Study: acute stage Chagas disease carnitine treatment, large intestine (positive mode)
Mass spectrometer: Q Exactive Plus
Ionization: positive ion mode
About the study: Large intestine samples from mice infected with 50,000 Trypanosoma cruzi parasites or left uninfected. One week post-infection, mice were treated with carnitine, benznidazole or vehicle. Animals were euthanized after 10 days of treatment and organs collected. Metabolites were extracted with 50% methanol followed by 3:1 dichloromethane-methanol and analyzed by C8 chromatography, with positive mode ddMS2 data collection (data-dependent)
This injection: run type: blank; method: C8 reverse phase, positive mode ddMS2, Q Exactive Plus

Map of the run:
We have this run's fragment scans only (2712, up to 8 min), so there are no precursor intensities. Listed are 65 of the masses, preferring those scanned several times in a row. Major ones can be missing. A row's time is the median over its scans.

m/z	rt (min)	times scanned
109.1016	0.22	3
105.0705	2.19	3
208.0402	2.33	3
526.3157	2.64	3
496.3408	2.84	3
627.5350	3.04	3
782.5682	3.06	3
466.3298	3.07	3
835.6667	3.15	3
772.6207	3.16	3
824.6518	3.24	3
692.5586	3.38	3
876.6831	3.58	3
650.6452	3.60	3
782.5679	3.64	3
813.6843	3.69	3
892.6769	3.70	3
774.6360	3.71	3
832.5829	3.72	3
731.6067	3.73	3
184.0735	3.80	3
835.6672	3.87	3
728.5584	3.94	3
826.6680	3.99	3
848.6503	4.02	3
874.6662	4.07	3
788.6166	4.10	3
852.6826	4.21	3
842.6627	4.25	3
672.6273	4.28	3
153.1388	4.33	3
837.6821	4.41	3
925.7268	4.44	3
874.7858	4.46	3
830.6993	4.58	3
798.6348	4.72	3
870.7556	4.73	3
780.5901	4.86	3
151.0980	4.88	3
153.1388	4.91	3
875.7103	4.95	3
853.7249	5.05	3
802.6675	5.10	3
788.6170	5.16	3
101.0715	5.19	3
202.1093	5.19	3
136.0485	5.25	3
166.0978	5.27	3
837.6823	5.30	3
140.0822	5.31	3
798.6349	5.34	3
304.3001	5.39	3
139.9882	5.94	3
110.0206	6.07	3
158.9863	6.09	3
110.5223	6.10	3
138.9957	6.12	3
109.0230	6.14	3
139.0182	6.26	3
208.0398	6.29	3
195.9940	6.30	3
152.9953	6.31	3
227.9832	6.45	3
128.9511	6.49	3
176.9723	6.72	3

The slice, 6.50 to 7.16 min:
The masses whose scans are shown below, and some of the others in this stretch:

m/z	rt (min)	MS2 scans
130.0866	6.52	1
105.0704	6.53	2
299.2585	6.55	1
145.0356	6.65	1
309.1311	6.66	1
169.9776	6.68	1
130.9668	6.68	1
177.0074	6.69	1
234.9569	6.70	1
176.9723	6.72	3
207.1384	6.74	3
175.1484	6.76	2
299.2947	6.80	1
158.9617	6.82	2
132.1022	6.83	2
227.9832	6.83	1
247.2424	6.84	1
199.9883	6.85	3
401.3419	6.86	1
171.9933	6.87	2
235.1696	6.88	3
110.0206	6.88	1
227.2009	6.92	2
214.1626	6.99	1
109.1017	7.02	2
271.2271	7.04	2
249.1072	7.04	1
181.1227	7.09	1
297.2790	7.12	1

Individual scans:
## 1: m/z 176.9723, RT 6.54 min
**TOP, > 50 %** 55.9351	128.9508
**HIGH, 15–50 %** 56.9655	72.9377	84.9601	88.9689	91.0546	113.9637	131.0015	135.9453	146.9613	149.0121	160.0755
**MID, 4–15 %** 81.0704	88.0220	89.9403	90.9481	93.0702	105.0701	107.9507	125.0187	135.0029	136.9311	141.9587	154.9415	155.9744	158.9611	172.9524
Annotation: Likely inorganic or metal-containing ion.

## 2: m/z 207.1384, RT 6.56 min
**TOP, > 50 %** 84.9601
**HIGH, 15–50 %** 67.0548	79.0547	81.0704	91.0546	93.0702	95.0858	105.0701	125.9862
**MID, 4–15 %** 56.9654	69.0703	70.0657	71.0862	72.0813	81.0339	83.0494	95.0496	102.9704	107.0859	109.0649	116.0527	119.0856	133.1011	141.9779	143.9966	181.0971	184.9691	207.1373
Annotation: By mass alone: 133.1011 C10H13+, 119.0856 C9H11+, 109.0649 C7H9O+, 107.0859 C8H11+, 105.0701 C8H9+, 95.0858 C7H11+, 95.0496 C6H7O+, 93.0702 C7H9+, 91.0546 C7H7+, 83.0494 C5H7O+, 81.0704 C6H9+, 81.0339 C5H5O+, 79.0547 C6H7+, 72.0813 C4H10N+, 71.0862 C5H11+, 70.0657 C4H8N+, 69.0703 C5H9+, 67.0548 C5H7+. Commonly read as 91.0546 (benzyl or tropylium), though other structures fit.

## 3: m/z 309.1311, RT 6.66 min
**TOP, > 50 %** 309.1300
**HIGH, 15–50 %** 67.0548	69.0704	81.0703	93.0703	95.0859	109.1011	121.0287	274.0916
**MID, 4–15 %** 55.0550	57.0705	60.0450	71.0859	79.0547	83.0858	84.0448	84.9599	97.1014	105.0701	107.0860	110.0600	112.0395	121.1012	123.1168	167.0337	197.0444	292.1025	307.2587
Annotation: Best ion formula, uncertain: C14H22NaO6+. The call may need more than this one scan.
Peak formulas, by exact mass:
309.1300 C14H22NaO6+ precursor
197.0444 C9H9O5+
167.0337 C8H7O4+
123.1168 C9H15+ (C5H7NaO6 lost)
121.0287 C7H5O2+
109.1011 C8H13+
107.0860 C8H11+
105.0701 C8H9+
97.1014 C7H13+
95.0859 C7H11+
93.0703 C7H9+
83.0858 C6H11+
81.0703 C6H9+
79.0547 C6H7+
71.0859 C5H11+
69.0704 C5H9+
67.0548 C5H7+
57.0705 C4H9+
55.0550 C4H7+

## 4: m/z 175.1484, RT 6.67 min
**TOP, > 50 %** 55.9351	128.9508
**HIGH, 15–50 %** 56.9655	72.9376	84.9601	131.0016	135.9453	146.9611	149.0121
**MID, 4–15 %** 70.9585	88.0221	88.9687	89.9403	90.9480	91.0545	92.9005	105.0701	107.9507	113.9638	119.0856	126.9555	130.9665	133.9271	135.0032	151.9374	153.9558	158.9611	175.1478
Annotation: Best ion formula, uncertain: C13H19+. The call may need more than this one scan. Some main peaks are unassigned, so the spectrum may be mixed.

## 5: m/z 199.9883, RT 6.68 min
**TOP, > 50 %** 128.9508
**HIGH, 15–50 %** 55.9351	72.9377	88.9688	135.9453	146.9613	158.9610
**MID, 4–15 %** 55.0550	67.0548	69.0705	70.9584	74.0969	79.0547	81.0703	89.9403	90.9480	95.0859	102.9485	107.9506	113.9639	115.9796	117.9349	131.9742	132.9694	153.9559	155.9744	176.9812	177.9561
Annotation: Likely inorganic or metal-containing ion.

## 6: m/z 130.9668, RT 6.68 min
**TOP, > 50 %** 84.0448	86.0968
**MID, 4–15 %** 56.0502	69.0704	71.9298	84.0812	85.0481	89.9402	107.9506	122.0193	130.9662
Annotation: Probably not a sample metabolite as such: iron adduct ion, FeC2H5NO2+. A better scan would help confirm this.

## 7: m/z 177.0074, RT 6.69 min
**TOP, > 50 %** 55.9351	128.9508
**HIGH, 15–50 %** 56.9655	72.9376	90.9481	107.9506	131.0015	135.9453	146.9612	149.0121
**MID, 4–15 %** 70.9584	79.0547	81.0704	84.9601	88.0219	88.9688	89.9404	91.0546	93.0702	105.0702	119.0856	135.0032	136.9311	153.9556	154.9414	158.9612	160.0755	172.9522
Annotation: Probably not a sample metabolite as such: iron adduct ion, FeC2H9N4O2+.

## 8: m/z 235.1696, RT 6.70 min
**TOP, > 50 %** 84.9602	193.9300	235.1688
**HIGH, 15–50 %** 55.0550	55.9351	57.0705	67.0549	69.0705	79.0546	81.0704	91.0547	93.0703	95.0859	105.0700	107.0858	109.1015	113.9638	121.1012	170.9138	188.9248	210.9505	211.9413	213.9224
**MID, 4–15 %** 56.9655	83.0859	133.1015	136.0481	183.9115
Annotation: The ion is C15H23O2+.

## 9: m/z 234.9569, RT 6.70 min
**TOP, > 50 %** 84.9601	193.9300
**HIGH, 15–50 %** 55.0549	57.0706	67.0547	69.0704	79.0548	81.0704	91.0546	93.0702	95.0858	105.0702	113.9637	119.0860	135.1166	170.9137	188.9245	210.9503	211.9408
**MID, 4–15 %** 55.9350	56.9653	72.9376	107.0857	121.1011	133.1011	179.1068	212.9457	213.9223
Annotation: Probably not a sample metabolite as such: iron adduct ion, FeC5H8N2O3Cl+. A better scan would help confirm this.

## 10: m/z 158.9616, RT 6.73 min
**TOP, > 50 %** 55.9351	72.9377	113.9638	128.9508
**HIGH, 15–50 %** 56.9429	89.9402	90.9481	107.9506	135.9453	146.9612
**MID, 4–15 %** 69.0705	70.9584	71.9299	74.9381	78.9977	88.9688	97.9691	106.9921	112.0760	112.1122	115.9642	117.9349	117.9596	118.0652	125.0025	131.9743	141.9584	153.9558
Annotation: Likely salt cluster ion.

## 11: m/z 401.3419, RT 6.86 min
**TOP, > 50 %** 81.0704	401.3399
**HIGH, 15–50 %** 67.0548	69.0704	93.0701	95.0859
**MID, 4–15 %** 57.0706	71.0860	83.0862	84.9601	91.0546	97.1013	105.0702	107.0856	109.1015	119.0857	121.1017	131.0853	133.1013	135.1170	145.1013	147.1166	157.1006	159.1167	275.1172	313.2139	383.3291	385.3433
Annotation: Formula C27H44O2, ion [M+H]+. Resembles 7-Oxocholesterol (CC(C)CCCC(C)C1CCC2C3C(=O)C=C4CC(O)CCC4(C)C3CCC12C) but not peak for peak; possibly an isomer. (Lipids and lipid-like molecules / Steroids and steroid derivatives).
Peak formulas, by exact mass:
401.3399 C27H45O2+ precursor
159.1167 C12H15+
147.1166 C11H15+
145.1013 C11H13+
135.1170 C10H15+
133.1013 C10H13+
131.0853 C10H11+
119.0857 C9H11+
109.1015 C8H13+
107.0856 C8H11+
105.0702 C8H9+
97.1013 C7H13+
95.0859 C7H11+
93.0701 C7H9+
91.0546 C7H7+
83.0862 C6H11+
81.0704 C6H9+
71.0860 C5H11+
69.0704 C5H9+
67.0548 C5H7+
57.0706 C4H9+

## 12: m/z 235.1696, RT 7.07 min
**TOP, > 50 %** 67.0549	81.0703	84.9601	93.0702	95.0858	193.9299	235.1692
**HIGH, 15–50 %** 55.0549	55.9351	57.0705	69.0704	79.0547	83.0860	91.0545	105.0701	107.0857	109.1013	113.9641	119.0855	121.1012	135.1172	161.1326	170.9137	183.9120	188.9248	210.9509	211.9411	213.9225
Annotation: The ion is C15H23O2+.
Peak formulas, by exact mass:
235.1692 C15H23O2+ precursor
161.1326 C12H17+ (C3H6O2 lost)
135.1172 C10H15+ (C5H8O2 lost)
119.0855 C9H11+ (C6H12O2 lost)
109.1013 C8H13+ (C7H10O2 lost)
107.0857 C8H11+ (C7H12O2 lost)
105.0701 C8H9+ (C7H14O2 lost)
95.0858 C7H11+ (C8H12O2 lost)
93.0702 C7H9+ (C8H14O2 lost)
91.0545 C7H7+ (C8H16O2 lost)
83.0860 C6H11+ (C9H12O2 lost)
81.0703 C6H9+ (C9H14O2 lost)
79.0547 C6H7+ (C9H16O2 lost)
69.0704 C5H9+ (C10H14O2 lost)
67.0549 C5H7+ (C10H16O2 lost)
57.0705 C4H9+ (C11H14O2 lost)
55.0549 C4H7+ (C11H16O2 lost)

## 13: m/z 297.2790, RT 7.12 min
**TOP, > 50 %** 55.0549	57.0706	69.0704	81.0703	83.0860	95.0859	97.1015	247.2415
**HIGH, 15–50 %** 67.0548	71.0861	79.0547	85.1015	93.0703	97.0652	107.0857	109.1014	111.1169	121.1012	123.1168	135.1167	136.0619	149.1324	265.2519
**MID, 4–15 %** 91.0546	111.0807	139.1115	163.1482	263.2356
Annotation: A weak lead: FA 18:1 methyl ester, C19H36O2, [M+H]+.
Peak formulas, by exact mass:
163.1482 C12H19+
149.1324 C11H17+
139.1115 C9H15O+ (C10H22O lost)
135.1167 C10H15+
123.1168 C9H15+ (C10H22O2 lost)
111.1169 C8H15+ (C11H22O2 lost)
111.0807 C7H11O+ (C12H26O lost)
109.1014 C8H13+ (C11H24O2 lost)
107.0857 C8H11+
97.1015 C7H13+
97.0652 C6H9O+
95.0859 C7H11+
93.0703 C7H9+
91.0546 C7H7+
85.1015 C6H13+
83.0860 C6H11+
81.0703 C6H9+
79.0547 C6H7+
71.0861 C5H11+
69.0704 C5H9+
67.0548 C5H7+
57.0706 C4H9+
55.0549 C4H7+

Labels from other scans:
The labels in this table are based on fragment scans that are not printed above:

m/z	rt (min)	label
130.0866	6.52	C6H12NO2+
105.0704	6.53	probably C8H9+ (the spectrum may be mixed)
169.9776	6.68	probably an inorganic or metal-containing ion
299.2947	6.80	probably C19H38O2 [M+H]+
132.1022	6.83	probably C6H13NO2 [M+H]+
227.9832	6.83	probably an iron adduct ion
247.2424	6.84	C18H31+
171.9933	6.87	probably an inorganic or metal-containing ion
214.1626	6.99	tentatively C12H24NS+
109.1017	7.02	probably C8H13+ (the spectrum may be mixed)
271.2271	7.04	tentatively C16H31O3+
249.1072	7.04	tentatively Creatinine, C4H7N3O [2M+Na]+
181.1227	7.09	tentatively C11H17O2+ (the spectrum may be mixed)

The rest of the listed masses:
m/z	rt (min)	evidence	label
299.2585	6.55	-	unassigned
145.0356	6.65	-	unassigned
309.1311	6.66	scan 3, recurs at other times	tentatively C14H22NaO6+ (perhaps background, or a peak's tail)
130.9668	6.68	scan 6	probably an iron adduct ion
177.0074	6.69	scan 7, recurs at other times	probably an iron adduct ion (perhaps background, or a peak's tail)
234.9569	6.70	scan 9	probably an iron adduct ion
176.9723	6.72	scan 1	probably an inorganic or metal-containing ion
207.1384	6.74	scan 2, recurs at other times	unassigned (perhaps background, or a peak's tail)
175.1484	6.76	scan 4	tentatively C13H19+ (the spectrum may be mixed)
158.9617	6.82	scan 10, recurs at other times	probably a salt cluster ion (perhaps background, or a peak's tail)
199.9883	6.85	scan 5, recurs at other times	probably an inorganic or metal-containing ion (perhaps background, or a peak's tail)
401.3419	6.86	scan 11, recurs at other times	tentatively 7-Oxocholesterol or an isomer, C27H44O2 [M+H]+ (perhaps background, or a peak's tail)
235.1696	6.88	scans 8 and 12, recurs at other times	probably C15H23O2+ (perhaps background, or a peak's tail)
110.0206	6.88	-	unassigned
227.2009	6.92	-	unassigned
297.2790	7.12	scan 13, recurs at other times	tentatively FA 18:1 methyl ester, C19H36O2 [M+H]+ (perhaps background, or a peak's tail)